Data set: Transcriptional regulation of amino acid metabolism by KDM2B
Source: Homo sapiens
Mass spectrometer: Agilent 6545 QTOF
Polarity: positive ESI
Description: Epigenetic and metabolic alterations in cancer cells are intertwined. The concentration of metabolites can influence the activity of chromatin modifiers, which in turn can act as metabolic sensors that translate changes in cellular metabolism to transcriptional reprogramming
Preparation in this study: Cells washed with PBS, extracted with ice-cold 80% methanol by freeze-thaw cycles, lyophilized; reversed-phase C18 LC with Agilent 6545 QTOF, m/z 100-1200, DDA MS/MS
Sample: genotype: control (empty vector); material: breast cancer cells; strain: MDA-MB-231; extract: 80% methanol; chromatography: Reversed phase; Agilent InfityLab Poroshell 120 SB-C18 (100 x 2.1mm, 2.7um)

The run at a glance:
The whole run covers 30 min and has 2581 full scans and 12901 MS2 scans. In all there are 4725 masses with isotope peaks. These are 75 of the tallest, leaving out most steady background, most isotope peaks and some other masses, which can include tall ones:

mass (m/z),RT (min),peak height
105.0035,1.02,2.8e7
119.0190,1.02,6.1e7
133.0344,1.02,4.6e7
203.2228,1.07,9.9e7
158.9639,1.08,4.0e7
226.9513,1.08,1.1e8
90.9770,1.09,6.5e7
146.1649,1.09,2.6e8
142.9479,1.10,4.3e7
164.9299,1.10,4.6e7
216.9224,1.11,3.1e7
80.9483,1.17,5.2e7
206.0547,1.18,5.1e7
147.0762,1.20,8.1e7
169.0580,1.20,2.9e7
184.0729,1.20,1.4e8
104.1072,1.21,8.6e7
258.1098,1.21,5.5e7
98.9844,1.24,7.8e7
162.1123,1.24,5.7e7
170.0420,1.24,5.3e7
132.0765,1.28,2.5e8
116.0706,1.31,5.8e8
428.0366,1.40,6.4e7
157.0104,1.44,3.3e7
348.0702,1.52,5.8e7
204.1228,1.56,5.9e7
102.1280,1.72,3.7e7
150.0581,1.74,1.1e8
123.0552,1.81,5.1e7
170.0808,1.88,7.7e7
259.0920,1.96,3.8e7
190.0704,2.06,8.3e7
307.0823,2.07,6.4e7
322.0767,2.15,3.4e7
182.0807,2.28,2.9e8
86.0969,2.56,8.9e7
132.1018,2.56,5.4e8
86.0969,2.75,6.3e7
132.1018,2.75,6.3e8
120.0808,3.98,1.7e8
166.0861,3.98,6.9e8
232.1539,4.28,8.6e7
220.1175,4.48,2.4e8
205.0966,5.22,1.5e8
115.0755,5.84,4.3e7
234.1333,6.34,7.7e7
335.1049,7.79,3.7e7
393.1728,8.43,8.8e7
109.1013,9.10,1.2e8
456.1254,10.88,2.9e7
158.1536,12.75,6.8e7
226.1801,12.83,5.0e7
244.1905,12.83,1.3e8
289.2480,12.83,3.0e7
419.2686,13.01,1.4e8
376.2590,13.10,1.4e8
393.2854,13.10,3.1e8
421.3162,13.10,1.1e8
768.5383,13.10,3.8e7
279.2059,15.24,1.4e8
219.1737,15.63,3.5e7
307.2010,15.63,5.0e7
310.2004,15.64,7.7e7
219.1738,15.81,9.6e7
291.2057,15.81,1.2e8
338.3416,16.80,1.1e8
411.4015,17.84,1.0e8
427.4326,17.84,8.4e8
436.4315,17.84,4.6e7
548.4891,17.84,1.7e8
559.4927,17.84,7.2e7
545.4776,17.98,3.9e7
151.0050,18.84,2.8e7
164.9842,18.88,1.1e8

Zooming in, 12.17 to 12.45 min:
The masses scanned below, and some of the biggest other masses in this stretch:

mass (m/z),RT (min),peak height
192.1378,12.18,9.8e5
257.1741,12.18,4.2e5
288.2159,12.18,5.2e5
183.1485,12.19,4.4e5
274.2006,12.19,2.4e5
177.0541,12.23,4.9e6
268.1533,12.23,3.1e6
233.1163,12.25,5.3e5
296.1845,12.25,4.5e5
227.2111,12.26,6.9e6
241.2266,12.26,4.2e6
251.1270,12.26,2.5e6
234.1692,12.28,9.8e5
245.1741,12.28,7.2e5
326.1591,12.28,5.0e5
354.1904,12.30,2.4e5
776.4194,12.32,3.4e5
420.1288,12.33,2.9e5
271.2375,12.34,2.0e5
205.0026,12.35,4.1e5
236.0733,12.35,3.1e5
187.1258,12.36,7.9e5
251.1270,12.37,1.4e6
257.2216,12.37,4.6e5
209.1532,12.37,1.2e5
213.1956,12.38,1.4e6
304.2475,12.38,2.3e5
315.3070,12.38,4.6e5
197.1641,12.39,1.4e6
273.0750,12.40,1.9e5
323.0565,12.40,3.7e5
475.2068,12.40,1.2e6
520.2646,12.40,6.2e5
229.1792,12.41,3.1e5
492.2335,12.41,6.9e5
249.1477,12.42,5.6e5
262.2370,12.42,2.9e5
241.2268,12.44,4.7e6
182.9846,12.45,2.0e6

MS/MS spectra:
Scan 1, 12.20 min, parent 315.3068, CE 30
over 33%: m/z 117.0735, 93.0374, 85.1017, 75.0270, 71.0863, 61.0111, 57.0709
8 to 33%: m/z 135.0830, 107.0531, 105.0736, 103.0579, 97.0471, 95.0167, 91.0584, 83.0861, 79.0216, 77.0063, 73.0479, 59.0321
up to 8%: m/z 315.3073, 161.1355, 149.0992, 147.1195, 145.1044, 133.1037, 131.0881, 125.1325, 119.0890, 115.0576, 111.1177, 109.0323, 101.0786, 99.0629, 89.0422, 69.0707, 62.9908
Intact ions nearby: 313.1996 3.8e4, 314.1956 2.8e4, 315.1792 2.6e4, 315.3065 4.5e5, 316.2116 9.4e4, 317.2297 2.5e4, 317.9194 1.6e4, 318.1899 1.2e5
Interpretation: Small ions: 85.1017 C6H13+, 83.0861 C6H11+, 71.0863 C5H11+, 69.0707 C5H9+. No formula scored well. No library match.

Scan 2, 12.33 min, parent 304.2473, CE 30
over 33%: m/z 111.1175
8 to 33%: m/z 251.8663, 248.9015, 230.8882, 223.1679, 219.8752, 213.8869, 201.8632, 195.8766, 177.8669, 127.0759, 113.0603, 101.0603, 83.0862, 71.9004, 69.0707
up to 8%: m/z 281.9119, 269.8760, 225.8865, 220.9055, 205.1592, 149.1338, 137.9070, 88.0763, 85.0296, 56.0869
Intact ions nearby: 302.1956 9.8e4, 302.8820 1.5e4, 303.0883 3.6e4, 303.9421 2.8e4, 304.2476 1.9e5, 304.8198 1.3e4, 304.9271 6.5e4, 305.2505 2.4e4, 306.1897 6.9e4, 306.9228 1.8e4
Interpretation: The ion is C16H34NO4+. Confidence 0.92.
Peak assignments:
- m/z 205.1592 C14H21O+
- m/z 149.1338 C11H17+
- m/z 127.0759 C7H11O2+
- m/z 113.0603 C6H9O2+
- m/z 111.1175 C8H15+ loss of C8H19NO4
- m/z 101.0603 C5H9O2+
- m/z 88.0763 C4H10NO+
- m/z 85.0296 C4H5O2+
- m/z 83.0862 C6H11+
- m/z 69.0707 C5H9+

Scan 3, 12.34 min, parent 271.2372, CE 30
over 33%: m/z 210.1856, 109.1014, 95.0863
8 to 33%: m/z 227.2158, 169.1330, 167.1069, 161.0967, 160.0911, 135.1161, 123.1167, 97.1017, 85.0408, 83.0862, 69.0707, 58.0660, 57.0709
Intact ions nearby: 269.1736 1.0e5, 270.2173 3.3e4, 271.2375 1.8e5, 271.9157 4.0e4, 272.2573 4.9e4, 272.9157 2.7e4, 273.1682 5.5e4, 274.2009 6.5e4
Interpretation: Candidate ion formulas, none certain: C15H31N2O2+ 0.54. If right, neutral C15H30N2O2, [M+H]+. Under C15H31N2O2+: peaks explained: 210.1856 C13H24NO+, 123.1167 C9H15+, 109.1014 C8H13+, 97.1017 C7H13+, 95.0863 C7H11+, 85.0408 C3H5N2O+, 83.0862 C6H11+, 69.0707 C5H9+, 58.0660 C3H8N+, 57.0709 C4H9+. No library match.

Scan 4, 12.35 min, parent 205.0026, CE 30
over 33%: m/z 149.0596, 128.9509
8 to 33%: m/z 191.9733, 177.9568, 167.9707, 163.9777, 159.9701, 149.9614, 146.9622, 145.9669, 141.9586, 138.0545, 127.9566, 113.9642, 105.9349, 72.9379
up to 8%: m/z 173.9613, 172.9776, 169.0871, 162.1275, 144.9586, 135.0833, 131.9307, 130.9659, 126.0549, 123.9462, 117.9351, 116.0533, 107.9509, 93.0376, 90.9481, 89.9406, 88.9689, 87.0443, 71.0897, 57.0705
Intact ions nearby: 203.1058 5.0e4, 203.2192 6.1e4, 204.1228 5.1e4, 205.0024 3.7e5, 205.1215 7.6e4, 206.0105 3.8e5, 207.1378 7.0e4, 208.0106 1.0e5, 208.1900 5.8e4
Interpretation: Likely inorganic or metal-containing ion. Confidence 0.80.

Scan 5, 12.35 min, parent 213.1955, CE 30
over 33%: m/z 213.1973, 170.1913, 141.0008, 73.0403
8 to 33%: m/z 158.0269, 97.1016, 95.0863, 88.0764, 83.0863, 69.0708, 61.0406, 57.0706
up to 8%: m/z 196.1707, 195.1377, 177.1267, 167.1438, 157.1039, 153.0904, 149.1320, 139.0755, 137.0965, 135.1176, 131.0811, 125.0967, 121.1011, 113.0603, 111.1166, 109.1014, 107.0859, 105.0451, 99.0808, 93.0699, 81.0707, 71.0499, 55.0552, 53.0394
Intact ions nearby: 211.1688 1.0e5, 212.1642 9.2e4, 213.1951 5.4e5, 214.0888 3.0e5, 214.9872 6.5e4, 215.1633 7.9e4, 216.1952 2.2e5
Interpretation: Ion C12H25N2O+, likely [M+H]+ of C12H24N2O; structure open. Confidence 0.79.
Chance of each structure for C12H24N2O [M+H]+:
- CCCCCCCCC=CCNC(N)=O (in silico) (11%)
- 5-nonyl-4,5-dihydro-1,3-oxazol-2-amine, CCCCCCCCCC1CN=C(N)O1 (3%)
- something else (86%)
Peak assignments:
- m/z 213.1973 precursor
- m/z 196.1707 C12H22NO+ loss of NH3
- m/z 170.1913 C11H24N+ loss of HNCO
- m/z 167.1438 C11H19O+ loss of CH6N2
- m/z 135.1176 C10H15+
- m/z 125.0967 C8H13O+ loss of C4H12N2
- m/z 121.1011 C9H13+
- m/z 111.1166 C8H15+ loss of C4H10N2O
- m/z 109.1014 C8H13+ loss of C4H12N2O
- m/z 107.0859 C8H11+
- m/z 99.0808 C6H11O+ loss of C6H14N2
- m/z 97.1016 C7H13+ loss of C5H12N2O
- m/z 95.0863 C7H11+ loss of C5H14N2O
- m/z 93.0699 C7H9+
- m/z 88.0764 C4H10NO+ loss of C8H15N
- m/z 83.0863 C6H11+ loss of C6H14N2O
- m/z 81.0707 C6H9+ loss of C6H16N2O
- m/z 73.0403 C2H5N2O+ loss of C10H20
- m/z 71.0499 C4H7O+ loss of C8H18N2
- m/z 69.0708 C5H9+ loss of C7H16N2O
- m/z 57.0706 C4H9+ loss of C8H16N2O
- m/z 55.0552 C4H7+ loss of C8H18N2O
- m/z 53.0394 C4H5+ loss of C8H20N2O

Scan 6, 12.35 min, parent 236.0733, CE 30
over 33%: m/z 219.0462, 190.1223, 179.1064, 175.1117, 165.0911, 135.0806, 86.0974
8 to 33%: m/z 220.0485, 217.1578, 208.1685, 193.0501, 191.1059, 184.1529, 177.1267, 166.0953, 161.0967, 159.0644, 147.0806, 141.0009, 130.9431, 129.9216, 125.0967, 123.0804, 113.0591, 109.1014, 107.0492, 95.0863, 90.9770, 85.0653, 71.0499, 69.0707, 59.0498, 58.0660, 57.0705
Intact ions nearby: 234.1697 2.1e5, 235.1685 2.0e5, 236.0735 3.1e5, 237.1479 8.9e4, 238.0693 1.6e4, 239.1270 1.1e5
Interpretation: Ion formula probably C12H14NO2S+.

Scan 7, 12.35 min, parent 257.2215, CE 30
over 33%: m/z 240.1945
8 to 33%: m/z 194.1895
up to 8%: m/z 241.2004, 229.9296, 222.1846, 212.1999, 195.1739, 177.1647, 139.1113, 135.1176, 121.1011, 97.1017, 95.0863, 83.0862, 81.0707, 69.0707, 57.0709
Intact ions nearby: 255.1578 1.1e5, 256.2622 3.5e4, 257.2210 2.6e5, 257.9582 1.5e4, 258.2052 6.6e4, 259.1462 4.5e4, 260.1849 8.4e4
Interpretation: Ion formula probably C14H29N2O2+. Another ion of the same compound would help confirm this.

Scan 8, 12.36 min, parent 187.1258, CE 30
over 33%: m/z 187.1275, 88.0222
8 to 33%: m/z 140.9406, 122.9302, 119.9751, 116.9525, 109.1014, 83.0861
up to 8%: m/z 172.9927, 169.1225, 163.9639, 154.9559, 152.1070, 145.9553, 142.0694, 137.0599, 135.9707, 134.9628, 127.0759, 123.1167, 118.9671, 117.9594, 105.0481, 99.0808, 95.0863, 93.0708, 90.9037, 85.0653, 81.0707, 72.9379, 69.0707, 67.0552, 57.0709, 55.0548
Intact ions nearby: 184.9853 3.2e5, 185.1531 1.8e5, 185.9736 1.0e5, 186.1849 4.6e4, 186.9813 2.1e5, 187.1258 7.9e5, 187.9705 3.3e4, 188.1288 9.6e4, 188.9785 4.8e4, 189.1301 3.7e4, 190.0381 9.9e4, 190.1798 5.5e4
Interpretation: Tentatively 3-cyclohexyl-1,1-dimethylthiourea, CN(C)C(=S)NC1CCCCC1 (C9H18N2S, [M+H]+). Confidence 0.61.
Chance of each structure for C9H18N2S [M+H]+:
- 3-cyclohexyl-1,1-dimethylthiourea, CN(C)C(=S)NC1CCCCC1 (61%)
- something else (39%)
Peak assignments:
- m/z 187.1275 precursor
- m/z 142.0694 C7H12NS+ loss of C2H7N
- m/z 109.1014 C8H13+ loss of CH6N2S
- m/z 105.0481 C3H9N2S+ loss of C6H10
- m/z 88.0222 C3H6NS+ loss of C6H13N
- m/z 83.0861 C6H11+ loss of C3H8N2S
- m/z 81.0707 C6H9+ loss of C3H10N2S
- m/z 67.0552 C5H7+ loss of C4H12N2S

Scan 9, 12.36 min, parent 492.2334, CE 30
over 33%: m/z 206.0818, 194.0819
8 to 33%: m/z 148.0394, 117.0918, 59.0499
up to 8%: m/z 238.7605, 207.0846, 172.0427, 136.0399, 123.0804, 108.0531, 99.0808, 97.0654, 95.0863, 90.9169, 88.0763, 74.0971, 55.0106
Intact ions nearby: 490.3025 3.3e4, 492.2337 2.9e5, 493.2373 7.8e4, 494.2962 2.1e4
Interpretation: Small ions: 117.0918 C6H13O2+, 74.0971 C4H12N+, 59.0499 C3H7O+. Candidate ion formulas, none certain: C25H38N3O3S2+ 0.30; C24H34N3O8+ 0.12. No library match.

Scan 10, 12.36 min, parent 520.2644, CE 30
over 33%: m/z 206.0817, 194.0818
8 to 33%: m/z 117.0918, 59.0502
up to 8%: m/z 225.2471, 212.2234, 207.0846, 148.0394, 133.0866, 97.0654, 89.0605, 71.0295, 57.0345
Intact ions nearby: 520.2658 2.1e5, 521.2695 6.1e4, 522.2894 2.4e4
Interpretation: Small ions: 117.0918 C6H13O2+, 97.0654 C6H9O+, 89.0605 C4H9O2+. Candidate ion formulas, none certain: C26H38N3O8+ 0.36. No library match.

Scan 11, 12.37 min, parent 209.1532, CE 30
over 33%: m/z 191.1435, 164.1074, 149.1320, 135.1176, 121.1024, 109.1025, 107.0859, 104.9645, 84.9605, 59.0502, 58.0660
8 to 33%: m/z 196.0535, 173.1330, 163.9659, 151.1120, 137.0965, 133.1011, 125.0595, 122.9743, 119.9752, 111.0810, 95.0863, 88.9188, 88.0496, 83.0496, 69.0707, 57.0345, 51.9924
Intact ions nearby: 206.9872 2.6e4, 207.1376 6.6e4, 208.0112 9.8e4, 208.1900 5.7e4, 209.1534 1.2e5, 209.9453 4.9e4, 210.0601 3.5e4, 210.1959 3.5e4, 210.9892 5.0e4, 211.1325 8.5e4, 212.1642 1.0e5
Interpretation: The ion is C13H21O2+. Confidence 0.99.
Chance of each structure for C13H20O2 [M+H]+:
- CC(=O)C=CC12OC1(C)CCCC2(C)C (47%)
- Nectriatone C, CC(=O)C=CC1(C)C(C)CCC(=O)C1C (5%)
- 2,4,4-trimethyl-6-[(E)-3-oxobut-1-enyl]cyclohexan-1-one, CC(=O)C=CC1CC(C)(C)CC(C)C1=O (3%)
- something else (45%)
Peak assignments:
- m/z 191.1435 C13H19O+ loss of H2O
- m/z 173.1330 C13H17+ loss of 2 H2O
- m/z 151.1120 C10H15O+ loss of C3H6O
- m/z 149.1320 C11H17+ loss of C2H4O2
- m/z 137.0965 C9H13O+ loss of C4H8O
- m/z 135.1176 C10H15+ loss of C3H6O2
- m/z 133.1011 C10H13+ loss of C3H8O2
- m/z 125.0595 C7H9O2+ loss of C6H12
- m/z 121.1024 C9H13+ loss of C4H8O2
- m/z 111.0810 C7H11O+ loss of C6H10O
- m/z 109.1025 C8H13+ loss of C5H8O2
- m/z 107.0859 C8H11+ loss of C5H10O2
- m/z 95.0863 C7H11+ loss of C6H10O2
- m/z 83.0496 C5H7O+ loss of C8H14O
- m/z 69.0707 C5H9+ loss of C8H12O2
- m/z 59.0502 C3H7O+ loss of C10H14O
- m/z 57.0345 C3H5O+ loss of C10H16O

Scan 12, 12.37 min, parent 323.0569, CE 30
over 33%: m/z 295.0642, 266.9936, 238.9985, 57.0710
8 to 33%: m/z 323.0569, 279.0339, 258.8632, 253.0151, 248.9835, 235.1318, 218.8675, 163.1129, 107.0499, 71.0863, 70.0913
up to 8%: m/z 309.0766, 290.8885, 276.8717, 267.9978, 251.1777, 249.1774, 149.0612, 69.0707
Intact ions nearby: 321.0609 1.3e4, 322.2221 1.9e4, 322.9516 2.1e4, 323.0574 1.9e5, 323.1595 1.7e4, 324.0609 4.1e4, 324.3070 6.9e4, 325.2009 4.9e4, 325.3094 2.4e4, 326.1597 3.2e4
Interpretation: Precursor loses CO to 295.0642. Small ions: 107.0499 C7H7O+, 71.0863 C5H11+. No formula scored well. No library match.

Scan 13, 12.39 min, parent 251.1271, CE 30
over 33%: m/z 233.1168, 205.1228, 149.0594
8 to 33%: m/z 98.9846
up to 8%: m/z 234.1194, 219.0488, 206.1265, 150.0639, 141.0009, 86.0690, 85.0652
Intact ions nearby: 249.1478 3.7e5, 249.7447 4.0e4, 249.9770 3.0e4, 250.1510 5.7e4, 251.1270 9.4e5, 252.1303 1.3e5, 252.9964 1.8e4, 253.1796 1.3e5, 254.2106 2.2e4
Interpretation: The ion is C14H19O4+. Another ion of the same compound would help confirm this. Confidence 0.95.
Peak assignments:
- m/z 205.1228 C13H17O2+ loss of CH2O2
- m/z 149.0594 C9H9O2+ loss of C5H10O2
- m/z 85.0652 C5H9O+ loss of C9H10O3

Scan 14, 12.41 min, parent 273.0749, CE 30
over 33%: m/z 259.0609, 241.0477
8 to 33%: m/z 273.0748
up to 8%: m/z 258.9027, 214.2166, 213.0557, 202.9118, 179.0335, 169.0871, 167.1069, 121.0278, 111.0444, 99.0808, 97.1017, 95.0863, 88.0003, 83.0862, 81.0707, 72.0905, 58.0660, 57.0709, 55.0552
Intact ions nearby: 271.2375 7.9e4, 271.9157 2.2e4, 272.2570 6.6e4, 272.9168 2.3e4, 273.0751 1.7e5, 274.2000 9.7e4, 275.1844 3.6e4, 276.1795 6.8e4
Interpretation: Ion C15H13O5+, likely [M+H]+ of C15H12O5; structure open. Confidence 0.96. Likely class: Benzene and substituted derivatives.
Chance of each structure for C15H12O5 [M+H]+:
- methyl 2-hydroxy-5-(2-hydroxybenzoyl)benzoate, COC(=O)c1cc(C(=O)c2ccccc2O)ccc1O (18%)
- something else (82%)
Peak assignments:
- m/z 273.0748 precursor
- m/z 259.0609 C14H11O5+ loss of CH2
- m/z 111.0444 C6H7O2+ loss of C9H6O3

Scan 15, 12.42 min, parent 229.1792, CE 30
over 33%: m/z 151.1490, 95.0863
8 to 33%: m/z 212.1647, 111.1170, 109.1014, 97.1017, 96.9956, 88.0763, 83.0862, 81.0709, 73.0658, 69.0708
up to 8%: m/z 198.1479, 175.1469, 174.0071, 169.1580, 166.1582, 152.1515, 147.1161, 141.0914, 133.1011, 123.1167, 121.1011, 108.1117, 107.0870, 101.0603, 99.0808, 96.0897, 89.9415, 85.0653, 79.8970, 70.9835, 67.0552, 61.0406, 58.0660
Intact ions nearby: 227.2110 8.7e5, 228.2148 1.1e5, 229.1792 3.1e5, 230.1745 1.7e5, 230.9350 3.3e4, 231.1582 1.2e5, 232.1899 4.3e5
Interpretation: Ion C13H25O3+, likely [M+H]+ of C13H24O3; structure open. Confidence 0.93.
Peak assignments:
- m/z 151.1490 C11H19+ loss of C2H6O3
- m/z 141.0914 C8H13O2+ loss of C5H12O
- m/z 133.1011 C10H13+
- m/z 123.1167 C9H15+ loss of C4H10O3
- m/z 111.1170 C8H15+ loss of C5H10O3
- m/z 109.1014 C8H13+ loss of C5H12O3
- m/z 99.0808 C6H11O+ loss of C7H14O2
- m/z 97.1017 C7H13+ loss of C6H12O3
- m/z 95.0863 C7H11+ loss of C6H14O3
- m/z 85.0653 C5H9O+ loss of C8H16O2
- m/z 83.0862 C6H11+ loss of C7H14O3
- m/z 81.0709 C6H9+ loss of C7H16O3
- m/z 73.0658 C4H9O+ loss of C9H16O2
- m/z 69.0708 C5H9+ loss of C8H16O3

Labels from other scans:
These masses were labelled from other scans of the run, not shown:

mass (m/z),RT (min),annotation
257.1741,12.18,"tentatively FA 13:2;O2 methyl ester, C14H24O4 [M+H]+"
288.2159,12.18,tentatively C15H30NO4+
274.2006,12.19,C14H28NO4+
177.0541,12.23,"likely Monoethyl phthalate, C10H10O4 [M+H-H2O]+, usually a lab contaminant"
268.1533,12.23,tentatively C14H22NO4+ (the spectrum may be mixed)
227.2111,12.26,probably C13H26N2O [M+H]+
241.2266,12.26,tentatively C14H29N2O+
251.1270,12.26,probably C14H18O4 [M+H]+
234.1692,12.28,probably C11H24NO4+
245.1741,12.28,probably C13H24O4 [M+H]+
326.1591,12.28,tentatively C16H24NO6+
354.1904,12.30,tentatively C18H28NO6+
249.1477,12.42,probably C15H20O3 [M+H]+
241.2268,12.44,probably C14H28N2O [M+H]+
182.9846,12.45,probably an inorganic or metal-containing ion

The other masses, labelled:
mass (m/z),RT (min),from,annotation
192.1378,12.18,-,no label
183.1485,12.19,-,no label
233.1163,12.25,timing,probably [M+H-H2O]+ of the molecule that gives 251.1270 (C14H18O4)
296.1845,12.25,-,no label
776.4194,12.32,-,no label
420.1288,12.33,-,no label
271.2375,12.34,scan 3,no label
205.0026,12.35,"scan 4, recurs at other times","probably an inorganic or metal-containing ion (perhaps background, or a peak's tail)"
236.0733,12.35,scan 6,tentatively C12H14NO2S+
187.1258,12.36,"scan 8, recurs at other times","tentatively 3-cyclohexyl-1,1-dimethylthiourea, C9H18N2S [M+H]+ (perhaps background, or a peak's tail)"
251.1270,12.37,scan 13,probably C14H19O4+
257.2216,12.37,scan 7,tentatively C14H29N2O2+
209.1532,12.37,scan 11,C13H21O2+
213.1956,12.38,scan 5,probably C12H24N2O [M+H]+
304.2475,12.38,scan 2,C16H34NO4+
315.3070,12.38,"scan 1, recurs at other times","no label (perhaps background, or a peak's tail)"
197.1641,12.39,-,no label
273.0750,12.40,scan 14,probably C15H12O5 [M+H]+
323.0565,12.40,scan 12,no label
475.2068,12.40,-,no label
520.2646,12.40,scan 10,no label
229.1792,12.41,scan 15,probably C13H24O3 [M+H]+
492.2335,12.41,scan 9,no label
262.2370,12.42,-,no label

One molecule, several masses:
- At 12.26 min, 2 masses probably come from one molecule, C14H18O4: 251.1270 [M+H]+ and 233.1163 [M+H-H2O]+.